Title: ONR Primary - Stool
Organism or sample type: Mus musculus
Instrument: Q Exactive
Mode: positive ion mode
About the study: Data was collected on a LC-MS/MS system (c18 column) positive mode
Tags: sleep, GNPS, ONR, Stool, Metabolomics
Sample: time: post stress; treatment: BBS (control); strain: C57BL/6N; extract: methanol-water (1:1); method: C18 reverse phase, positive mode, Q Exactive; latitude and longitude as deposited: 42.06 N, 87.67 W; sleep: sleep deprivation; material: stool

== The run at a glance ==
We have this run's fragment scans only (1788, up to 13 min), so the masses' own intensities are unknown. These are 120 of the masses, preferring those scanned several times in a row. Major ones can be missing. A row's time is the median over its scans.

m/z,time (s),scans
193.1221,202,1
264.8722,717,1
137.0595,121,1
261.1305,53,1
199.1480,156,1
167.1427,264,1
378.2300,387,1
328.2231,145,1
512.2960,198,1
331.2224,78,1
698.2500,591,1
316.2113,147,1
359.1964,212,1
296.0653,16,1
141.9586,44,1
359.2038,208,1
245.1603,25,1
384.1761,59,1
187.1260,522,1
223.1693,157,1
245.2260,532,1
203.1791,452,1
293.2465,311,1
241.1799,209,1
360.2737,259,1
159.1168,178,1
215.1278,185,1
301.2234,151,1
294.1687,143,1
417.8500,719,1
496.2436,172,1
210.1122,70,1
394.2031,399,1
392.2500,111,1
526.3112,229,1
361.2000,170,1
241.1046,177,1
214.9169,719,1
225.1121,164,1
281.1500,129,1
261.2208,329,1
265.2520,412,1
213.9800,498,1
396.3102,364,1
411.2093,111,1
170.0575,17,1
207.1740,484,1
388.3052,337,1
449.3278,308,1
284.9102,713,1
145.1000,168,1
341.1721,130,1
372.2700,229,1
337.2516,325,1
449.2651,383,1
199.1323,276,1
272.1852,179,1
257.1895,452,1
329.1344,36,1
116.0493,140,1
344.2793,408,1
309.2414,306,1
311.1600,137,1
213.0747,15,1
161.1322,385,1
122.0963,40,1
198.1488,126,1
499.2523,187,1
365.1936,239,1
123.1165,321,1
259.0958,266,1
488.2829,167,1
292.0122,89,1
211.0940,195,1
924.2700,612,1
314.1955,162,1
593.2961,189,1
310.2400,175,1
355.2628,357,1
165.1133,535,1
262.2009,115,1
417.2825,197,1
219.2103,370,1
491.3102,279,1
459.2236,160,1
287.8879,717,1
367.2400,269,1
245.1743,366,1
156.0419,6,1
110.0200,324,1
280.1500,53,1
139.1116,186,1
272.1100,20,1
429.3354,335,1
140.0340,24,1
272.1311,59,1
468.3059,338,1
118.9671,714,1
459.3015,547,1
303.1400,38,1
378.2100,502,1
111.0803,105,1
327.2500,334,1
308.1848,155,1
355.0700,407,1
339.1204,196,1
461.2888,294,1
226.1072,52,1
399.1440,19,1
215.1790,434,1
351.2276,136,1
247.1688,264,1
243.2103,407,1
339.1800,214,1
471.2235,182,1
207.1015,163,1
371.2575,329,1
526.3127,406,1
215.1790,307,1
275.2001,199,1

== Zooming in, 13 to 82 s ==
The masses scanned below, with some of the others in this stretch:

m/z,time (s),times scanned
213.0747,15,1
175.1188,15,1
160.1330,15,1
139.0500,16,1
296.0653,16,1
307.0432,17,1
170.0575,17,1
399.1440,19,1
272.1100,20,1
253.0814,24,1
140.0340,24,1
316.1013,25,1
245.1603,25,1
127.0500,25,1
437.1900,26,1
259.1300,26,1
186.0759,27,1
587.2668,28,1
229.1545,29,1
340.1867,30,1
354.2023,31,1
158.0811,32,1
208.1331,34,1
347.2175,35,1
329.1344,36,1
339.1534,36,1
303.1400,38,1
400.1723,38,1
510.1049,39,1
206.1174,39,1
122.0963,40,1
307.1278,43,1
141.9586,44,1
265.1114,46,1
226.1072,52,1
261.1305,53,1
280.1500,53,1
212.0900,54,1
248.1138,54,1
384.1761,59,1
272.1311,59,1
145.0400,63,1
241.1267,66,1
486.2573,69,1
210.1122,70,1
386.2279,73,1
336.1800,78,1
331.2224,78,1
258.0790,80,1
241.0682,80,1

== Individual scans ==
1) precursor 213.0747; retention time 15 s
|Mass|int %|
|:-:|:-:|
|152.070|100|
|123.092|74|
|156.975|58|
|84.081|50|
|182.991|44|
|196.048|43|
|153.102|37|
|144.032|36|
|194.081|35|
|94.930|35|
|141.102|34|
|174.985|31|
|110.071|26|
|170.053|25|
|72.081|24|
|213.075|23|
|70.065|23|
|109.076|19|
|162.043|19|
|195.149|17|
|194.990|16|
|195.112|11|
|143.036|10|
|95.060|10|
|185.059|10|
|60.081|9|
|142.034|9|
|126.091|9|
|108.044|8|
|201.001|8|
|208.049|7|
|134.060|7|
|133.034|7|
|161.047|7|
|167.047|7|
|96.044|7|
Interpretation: Best ion formula, uncertain: C6H14KN4O2+. Another ion of the same compound would help confirm this.

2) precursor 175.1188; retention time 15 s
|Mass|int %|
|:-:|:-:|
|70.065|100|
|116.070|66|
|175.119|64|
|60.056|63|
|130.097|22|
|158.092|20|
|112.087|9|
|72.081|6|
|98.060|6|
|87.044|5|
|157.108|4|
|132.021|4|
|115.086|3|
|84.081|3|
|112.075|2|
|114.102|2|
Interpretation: [M+H]+, C6H14N4O2, N=C(N)NCCCC(N)C(=O)O, Arginine [level 2]. Compound class: Organic acids and derivatives > Carboxylic acids and derivatives.
Annotated peaks:
  m/z 70.065 C4H8N+ (loss of C2H7N3O2)
  m/z 72.081 C4H10N+ (loss of C2H5N3O2)
  m/z 98.060 C5H8NO+ (loss of CH7N3O)
  m/z 112.087 C5H10N3+ (loss of CH5NO2)
  m/z 114.102 C5H12N3+ (loss of CH3NO2)
  m/z 115.086 C5H11N2O+ (loss of CH4N2O)
  m/z 116.070 C5H10NO2+ (*CCCC(N)C(=O)O)
  m/z 130.097 C5H12N3O+ (loss of CH3NO)
  m/z 157.108 C6H13N4O+ (loss of H2O)
  m/z 158.092 C6H12N3O2+ (loss of NH3)
  m/z 175.119 precursor

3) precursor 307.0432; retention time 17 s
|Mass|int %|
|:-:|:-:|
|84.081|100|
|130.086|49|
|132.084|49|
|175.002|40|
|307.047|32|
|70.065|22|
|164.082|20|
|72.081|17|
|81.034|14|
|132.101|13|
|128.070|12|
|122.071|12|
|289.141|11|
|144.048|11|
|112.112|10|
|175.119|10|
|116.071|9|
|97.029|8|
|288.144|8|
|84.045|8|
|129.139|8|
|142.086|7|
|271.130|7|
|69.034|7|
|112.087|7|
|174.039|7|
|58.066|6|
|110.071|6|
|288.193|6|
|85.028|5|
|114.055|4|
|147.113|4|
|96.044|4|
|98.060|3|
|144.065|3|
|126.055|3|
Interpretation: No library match. Formula: undetermined. Precursor loses C5H8O4 to 175.002. By mass alone: 130.086 C6H12NO2+, 128.070 C6H10NO2+, 122.071 C6H8N3+, 116.071 C5H10NO2+, 112.087 C5H10N3+, 110.071 C5H8N3+, 97.029 C5H5O2+, 85.028 C4H5O2+, 84.081 C5H10N+, 84.045 C4H6NO+, 81.034 C5H5O+, 72.081 C4H10N+, 70.065 C4H8N+, 69.034 C4H5O+, 58.066 C3H8N+.

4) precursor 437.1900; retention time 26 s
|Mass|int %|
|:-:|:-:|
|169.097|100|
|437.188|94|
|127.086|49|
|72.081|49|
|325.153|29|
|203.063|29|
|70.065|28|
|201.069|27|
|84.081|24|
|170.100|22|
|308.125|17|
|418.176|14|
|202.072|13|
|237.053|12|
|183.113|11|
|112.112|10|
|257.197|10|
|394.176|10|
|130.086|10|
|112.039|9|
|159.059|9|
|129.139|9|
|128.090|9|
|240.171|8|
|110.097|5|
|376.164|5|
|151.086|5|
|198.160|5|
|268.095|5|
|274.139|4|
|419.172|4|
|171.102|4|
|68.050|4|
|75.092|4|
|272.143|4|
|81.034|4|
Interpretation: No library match. Formula: undetermined. By mass alone: 169.097 C8H13N2O2+, 130.086 C6H12NO2+, 129.139 C7H17N2+, 127.086 C6H11N2O+, 112.112 C7H14N+, 112.039 C5H6NO2+, 110.097 C7H12N+, 84.081 C5H10N+, 72.081 C4H10N+, 70.065 C4H8N+.

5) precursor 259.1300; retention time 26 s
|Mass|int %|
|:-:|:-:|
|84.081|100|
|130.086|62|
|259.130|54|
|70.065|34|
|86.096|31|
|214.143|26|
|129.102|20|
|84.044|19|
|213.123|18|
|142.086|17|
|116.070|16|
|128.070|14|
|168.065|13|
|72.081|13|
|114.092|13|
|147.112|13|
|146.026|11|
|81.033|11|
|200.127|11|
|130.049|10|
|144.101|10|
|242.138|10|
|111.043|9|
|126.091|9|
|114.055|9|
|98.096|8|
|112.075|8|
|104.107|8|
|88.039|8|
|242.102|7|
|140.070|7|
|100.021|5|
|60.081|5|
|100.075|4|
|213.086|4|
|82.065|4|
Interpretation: Best ion formula, uncertain: C11H19N2O5+. Estimated probability 0.80.
Annotated peaks:
  m/z 60.081 C3H10N+ (loss of C8H9NO5)
  m/z 70.065 C4H8N+ (loss of C7H11NO5)
  m/z 72.081 C4H10N+ (loss of C7H9NO5)
  m/z 81.033 C5H5O+ (loss of C6H14N2O4)
  m/z 82.065 C5H8N+ (loss of C6H11NO5)
  m/z 84.044 C4H6NO+ (loss of C7H13NO4)
  m/z 84.081 C5H10N+ (loss of C6H9NO5)
  m/z 86.096 C5H12N+ (loss of C6H7NO5)
  m/z 88.039 C3H6NO2+ (loss of C8H13NO3)
  m/z 98.096 C6H12N+ (loss of C5H7NO5)
  m/z 100.075 C5H10NO+ (loss of C6H9NO4)
  m/z 104.107 C5H14NO+ (loss of C6H5NO4)
  m/z 111.043 C6H7O2+ (loss of C5H12N2O3)
  m/z 112.075 C6H10NO+ (loss of C5H9NO4)
  m/z 114.055 C5H8NO2+ (loss of C6H11NO3)
  m/z 114.092 C6H12NO+ (loss of C5H7NO4)
  m/z 116.070 C5H10NO2+ (loss of C6H9NO3)
  m/z 126.091 C7H12NO+ (loss of C4H7NO4)
  m/z 128.070 C6H10NO2+ (loss of C5H9NO3)
  m/z 129.102 C6H13N2O+ (loss of C5H6O4)
  m/z 130.049 C5H8NO3+ (loss of C6H11NO2)
  m/z 130.086 C6H12NO2+ (loss of C5H7NO3)
  m/z 140.070 C7H10NO2+ (loss of C4H9NO3)
  m/z 142.086 C7H12NO2+ (loss of C4H7NO3)
  m/z 144.101 C7H14NO2+ (loss of C4H5NO3)
  m/z 147.112 C6H15N2O2+ (loss of C5H4O3)
  m/z 168.065 C8H10NO3+ (loss of C3H9NO2)
  m/z 200.127 C10H18NO3+ (loss of CHNO2)
  m/z 213.086 C9H13N2O4+ (loss of C2H6O)
  m/z 213.123 C10H17N2O3+ (loss of CH2O2)
  m/z 242.102 C11H16NO5+ (loss of NH3)
  m/z 259.130 precursor

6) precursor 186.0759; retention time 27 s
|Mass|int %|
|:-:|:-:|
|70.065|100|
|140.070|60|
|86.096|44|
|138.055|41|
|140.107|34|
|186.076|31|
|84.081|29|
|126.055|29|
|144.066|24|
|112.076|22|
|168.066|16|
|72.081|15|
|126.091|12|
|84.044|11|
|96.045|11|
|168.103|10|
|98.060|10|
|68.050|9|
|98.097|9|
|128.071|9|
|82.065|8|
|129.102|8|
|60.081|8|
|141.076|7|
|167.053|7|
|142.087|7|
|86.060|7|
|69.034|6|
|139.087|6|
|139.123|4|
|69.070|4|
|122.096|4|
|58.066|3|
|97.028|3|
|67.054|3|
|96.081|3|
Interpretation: Tentatively N-acetylglucosamine, CC(=O)NC1C(O)OC(CO)C(O)C1O (C8H15NO6, [M+H-2H2O]+). Estimated probability 0.57.
Annotated peaks:
  m/z 68.050 C4H6N+ (loss of C4H6O4)
  m/z 69.034 C4H5O+ (loss of C4H7NO3)
  m/z 70.065 C4H8N+ (loss of C4H4O4)
  m/z 72.081 C4H10N+ (loss of C4H2O4)
  m/z 82.065 C5H8N+ (loss of C3H4O4)
  m/z 84.044 C4H6NO+ (loss of C4H6O3)
  m/z 84.081 C5H10N+ (loss of C3H2O4)
  m/z 86.060 C4H8NO+ (loss of C4H4O3)
  m/z 86.096 C5H12N+ (loss of C3O4)
  m/z 96.045 C5H6NO+ (loss of C3H6O3)
  m/z 98.060 C5H8NO+ (loss of C3H4O3)
  m/z 98.097 C6H12N+ (loss of C2O4)
  m/z 112.076 C6H10NO+ (loss of C2H2O3)
  m/z 126.055 C6H8NO2+ (loss of C2H4O2)
  m/z 128.071 C6H10NO2+ (loss of C2H2O2)
  m/z 138.055 C7H8NO2+ (loss of CH4O2)
  m/z 140.070 C7H10NO2+ (loss of CH2O2)
  m/z 142.087 C7H12NO2+ (loss of CO2)
  m/z 144.066 C6H10NO3+ (loss of C2H2O)
  m/z 168.066 C8H10NO3+ (loss of H2O)
  m/z 186.076 precursor
Chance of each structure:
  N-acetylglucosamine, CC(=O)NC1C(O)OC(CO)C(O)C1O as [M+H-2H2O]+, p=57%
  CC(=O)NC1C2OCC(O2)C(O)C1O as [M+H-H2O]+, p=6%
  N-Acetyl-D-Mannosamine, CC(=O)NC(C=O)C(O)C(O)C(O)CO as [M+H-2H2O]+, p=4%
  CC(=O)NC1=CC(O)C(CO)OC1O as [M+H-H2O]+, p=4%
  other, p=29%

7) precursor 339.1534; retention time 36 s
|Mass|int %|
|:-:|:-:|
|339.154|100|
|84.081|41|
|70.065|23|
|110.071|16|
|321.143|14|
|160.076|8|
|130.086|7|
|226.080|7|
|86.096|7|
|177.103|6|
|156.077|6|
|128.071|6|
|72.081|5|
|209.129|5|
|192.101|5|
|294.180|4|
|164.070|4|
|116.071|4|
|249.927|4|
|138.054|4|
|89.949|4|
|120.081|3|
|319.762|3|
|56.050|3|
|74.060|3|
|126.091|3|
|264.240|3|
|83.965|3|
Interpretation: Ion C16H23N2O6+, likely [M+H]+ of C16H22N2O6; structure open. Estimated probability 0.79.
Annotated peaks:
  m/z 56.050 C3H6N+
  m/z 70.065 C4H8N+
  m/z 72.081 C4H10N+
  m/z 74.060 C3H8NO+
  m/z 84.081 C5H10N+
  m/z 86.096 C5H12N+
  m/z 116.071 C5H10NO2+
  m/z 120.081 C8H10N+
  m/z 126.091 C7H12NO+
  m/z 128.071 C6H10NO2+
  m/z 130.086 C6H12NO2+
  m/z 138.054 C7H8NO2+
  m/z 160.076 C10H10NO+ (loss of C6H13NO5)
  m/z 164.070 C9H10NO2+ (loss of C7H13NO4)
  m/z 177.103 C10H13N2O+ (loss of C6H10O5)
  m/z 192.101 C11H14NO2+ (loss of C5H9NO4)
  m/z 321.143 C16H21N2O5+ (loss of H2O)
  m/z 339.154 precursor

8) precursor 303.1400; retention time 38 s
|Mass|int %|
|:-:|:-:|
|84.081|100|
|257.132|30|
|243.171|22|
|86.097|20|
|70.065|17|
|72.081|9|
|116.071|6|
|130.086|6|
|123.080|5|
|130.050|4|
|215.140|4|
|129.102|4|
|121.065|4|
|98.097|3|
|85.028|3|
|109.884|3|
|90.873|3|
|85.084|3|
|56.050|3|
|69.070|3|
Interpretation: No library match. Formula: undetermined. By mass alone: 86.097 C5H12N+, 84.081 C5H10N+, 72.081 C4H10N+, 70.065 C4H8N+.

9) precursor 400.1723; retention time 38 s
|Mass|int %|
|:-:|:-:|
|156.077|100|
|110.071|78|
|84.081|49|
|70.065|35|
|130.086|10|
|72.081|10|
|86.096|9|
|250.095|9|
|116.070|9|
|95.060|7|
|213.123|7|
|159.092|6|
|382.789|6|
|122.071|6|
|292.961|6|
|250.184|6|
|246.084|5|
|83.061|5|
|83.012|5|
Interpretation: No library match. Candidate ion formulas, none certain: C18H22N7O4+ 0.34. By mass alone: 159.092 C10H11N2+, 156.077 C6H10N3O2+, 130.086 C6H12NO2+, 122.071 C6H8N3+, 116.070 C5H10NO2+, 110.071 C5H8N3+, 95.060 C5H7N2+, 86.096 C5H12N+, 84.081 C5H10N+, 72.081 C4H10N+, 70.065 C4H8N+.

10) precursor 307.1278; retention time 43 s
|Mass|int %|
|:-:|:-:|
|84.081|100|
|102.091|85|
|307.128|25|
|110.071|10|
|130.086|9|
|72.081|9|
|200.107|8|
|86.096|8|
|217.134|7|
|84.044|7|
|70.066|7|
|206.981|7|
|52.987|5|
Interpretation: Best ion formula, uncertain: C15H19N2O5+. Estimated probability 0.82.
Annotated peaks:
  m/z 70.066 C4H8N+
  m/z 72.081 C4H10N+
  m/z 84.044 C4H6NO+
  m/z 84.081 C5H10N+
  m/z 86.096 C5H12N+
  m/z 102.091 C5H12NO+
  m/z 130.086 C6H12NO2+ (loss of C9H7NO3)
  m/z 200.107 C13H14NO+ (loss of C2H5NO4)
  m/z 217.134 C13H17N2O+ (loss of C2H2O4)
  m/z 307.128 precursor

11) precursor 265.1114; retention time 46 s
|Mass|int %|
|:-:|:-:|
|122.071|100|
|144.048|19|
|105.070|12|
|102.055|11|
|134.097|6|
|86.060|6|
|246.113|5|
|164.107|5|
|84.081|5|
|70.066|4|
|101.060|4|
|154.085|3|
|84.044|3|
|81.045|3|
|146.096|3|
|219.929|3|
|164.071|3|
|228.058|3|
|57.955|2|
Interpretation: Best ion formula, uncertain: C12H17N4OS+. Estimated probability 0.85. Likely class: Diazines. A better scan would help confirm this.
Annotated peaks:
  m/z 70.066 C4H8N+ (loss of C8H9N3OS)
  m/z 84.081 C5H10N+ (loss of C7H7N3OS)
  m/z 86.060 C4H8NO+ (loss of C8H9N3S)
  m/z 105.070 C8H9+ (loss of C4H8N4OS)
  m/z 122.071 C6H8N3+ (loss of C6H9NOS)
  m/z 134.097 C9H12N+ (loss of C3H5N3OS)
  m/z 144.048 C6H10NOS+ (loss of C6H7N3)
  m/z 164.107 C10H14NO+ (loss of C2H3N3S)

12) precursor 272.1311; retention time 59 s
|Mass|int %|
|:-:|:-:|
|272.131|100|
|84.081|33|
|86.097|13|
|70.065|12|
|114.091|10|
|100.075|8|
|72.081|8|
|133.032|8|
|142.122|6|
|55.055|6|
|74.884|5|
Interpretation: Ion C13H22NO3S+, likely [M+H]+ of C13H21NO3S; structure open. A better scan would help confirm this. Estimated probability 0.73.
Annotated peaks:
  m/z 55.055 C4H7+
  m/z 70.065 C4H8N+
  m/z 72.081 C4H10N+
  m/z 84.081 C5H10N+ (loss of C8H12O3S)
  m/z 86.097 C5H12N+ (loss of C8H10O3S)
  m/z 100.075 C5H10NO+ (loss of C8H12O2S)
  m/z 114.091 C6H12NO+ (loss of C7H10O2S)
  m/z 133.032 C5H9O2S+ (loss of C8H13NO)
  m/z 142.122 C8H16NO+ (loss of C5H6O2S)
  m/z 272.131 precursor
Chance of each structure for C13H21NO3S [M+H]+:
  2,4-dimethyl-3-(3-morpholin-4-ylpropoxy)-2H-thiophen-5-one, CC1=C(OCCCN2CCOCC2)C(C)SC1=O, p=31%
  other, p=69%

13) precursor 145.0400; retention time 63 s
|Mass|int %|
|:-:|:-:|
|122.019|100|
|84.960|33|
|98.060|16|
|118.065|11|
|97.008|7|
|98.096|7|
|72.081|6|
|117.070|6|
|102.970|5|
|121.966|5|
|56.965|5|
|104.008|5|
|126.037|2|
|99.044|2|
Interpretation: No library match. Formula: undetermined.

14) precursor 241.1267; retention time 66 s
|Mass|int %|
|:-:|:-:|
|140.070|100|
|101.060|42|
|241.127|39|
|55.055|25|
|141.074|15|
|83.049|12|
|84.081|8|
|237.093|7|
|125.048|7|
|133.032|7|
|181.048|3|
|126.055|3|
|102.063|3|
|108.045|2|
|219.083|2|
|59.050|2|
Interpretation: Best ion formula, uncertain: C12H18NO4+. The selected precursor is its M+1 isotope peak. Estimated probability 0.75.

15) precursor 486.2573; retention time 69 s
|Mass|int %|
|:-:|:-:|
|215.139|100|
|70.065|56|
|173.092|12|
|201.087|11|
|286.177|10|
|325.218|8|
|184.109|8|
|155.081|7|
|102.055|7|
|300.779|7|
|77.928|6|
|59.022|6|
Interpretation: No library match. Formula: undetermined. By mass alone: 173.092 C7H13N2O3+, 155.081 C7H11N2O2+, 102.055 C4H8NO2+, 70.065 C4H8N+.

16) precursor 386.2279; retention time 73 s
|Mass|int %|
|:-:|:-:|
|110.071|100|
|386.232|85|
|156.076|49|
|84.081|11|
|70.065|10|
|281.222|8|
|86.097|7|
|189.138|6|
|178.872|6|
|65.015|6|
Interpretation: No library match. Candidate ion formulas, none certain: C18H32N3O6+ 0.74. If right, neutral C18H31N3O6, [M+H]+. If C18H32N3O6+: assigned product ions: 281.222 C16H29N2O2+, 189.138 C12H17N2+, 156.076 C6H10N3O2+, 110.071 C5H8N3+, 86.097 C5H12N+, 84.081 C5H10N+, 70.065 C4H8N+.

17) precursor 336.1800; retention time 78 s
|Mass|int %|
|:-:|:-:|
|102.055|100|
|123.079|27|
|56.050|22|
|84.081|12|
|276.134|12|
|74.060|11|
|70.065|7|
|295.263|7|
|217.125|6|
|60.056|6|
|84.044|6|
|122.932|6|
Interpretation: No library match. Candidate ion formulas, none certain: C18H26NO5+ 0.75. If C18H26NO5+: fragment formulas: 102.055 C4H8NO2+, 84.081 C5H10N+, 84.044 C4H6NO+, 74.060 C3H8NO+, 70.065 C4H8N+, 56.050 C3H6N+.

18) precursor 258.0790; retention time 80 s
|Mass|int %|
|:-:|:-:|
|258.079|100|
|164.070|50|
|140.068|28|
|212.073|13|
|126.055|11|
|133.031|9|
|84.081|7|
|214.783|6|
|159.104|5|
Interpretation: Ion C11H16NO4S+, likely [M+H]+ of C11H15NO4S; structure open. Estimated probability 0.88. Likely class: Carboxylic acids and derivatives. A better scan would help confirm this.
Annotated peaks:
  m/z 84.081 C5H10N+ (loss of C6H6O4S)
  m/z 126.055 C6H8NO2+ (loss of C5H8O2S)
  m/z 133.031 C5H9O2S+ (loss of C6H7NO2)
  m/z 159.104 C11H13N+•
  m/z 164.070 C9H10NO2+ (loss of C2H6O2S)
  m/z 212.073 C10H14NO2S+ (loss of CH2O2)
  m/z 258.079 precursor
Chance of each structure for C11H15NO4S [M+H]+:
  CSCCC(C(=O)O)n1c(C)cc(O)cc1=O, p=22%
  CSCCC(C(=O)O)n1ccc(=O)c(O)c1C, p=6%
  other, p=72%

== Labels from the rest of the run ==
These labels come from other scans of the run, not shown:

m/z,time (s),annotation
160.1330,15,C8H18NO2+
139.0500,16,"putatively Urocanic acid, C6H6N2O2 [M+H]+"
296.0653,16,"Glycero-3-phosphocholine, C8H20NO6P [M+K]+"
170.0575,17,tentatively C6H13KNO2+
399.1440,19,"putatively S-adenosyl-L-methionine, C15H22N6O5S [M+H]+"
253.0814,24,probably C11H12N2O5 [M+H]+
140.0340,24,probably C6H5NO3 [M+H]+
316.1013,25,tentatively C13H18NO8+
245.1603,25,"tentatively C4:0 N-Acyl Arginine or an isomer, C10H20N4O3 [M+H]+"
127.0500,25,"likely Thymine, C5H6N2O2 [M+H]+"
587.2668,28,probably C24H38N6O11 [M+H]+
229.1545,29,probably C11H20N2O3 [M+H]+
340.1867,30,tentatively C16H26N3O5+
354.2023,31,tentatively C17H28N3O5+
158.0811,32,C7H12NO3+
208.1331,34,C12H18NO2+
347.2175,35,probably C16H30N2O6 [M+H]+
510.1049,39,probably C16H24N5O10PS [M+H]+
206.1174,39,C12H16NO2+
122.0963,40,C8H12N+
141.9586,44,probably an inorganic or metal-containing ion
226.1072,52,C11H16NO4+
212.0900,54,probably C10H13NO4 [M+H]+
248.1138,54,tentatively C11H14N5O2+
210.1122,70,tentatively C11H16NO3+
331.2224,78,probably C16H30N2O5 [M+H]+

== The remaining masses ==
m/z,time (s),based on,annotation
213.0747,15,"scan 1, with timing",probably [M+K]+ of the molecule that gives 175.1188 (putatively Arginine)
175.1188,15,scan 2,"putatively Arginine, C6H14N4O2 [M+H]+"
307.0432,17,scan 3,no label
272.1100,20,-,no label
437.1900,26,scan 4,no label
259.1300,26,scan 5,tentatively C11H19N2O5+
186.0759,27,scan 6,"tentatively N-acetylglucosamine, C8H15NO6 [M+H-2H2O]+"
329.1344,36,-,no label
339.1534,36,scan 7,probably C16H22N2O6 [M+H]+
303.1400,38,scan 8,no label
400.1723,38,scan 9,no label
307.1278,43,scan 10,tentatively C15H19N2O5+
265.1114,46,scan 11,tentatively C12H17N4OS+
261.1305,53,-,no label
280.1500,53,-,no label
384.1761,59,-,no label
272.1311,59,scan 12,probably C13H21NO3S [M+H]+
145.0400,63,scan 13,no label
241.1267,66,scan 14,perhaps an isotope peak of C12H18NO4+
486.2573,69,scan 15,no label
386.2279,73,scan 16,no label
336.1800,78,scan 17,no label
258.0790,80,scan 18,probably C11H15NO4S [M+H]+
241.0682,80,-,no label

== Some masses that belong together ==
- At 15 s, 2 masses probably come from one molecule, putatively Arginine (C6H14N4O2): 175.1188 [M+H]+ and 213.0747 [M+K]+.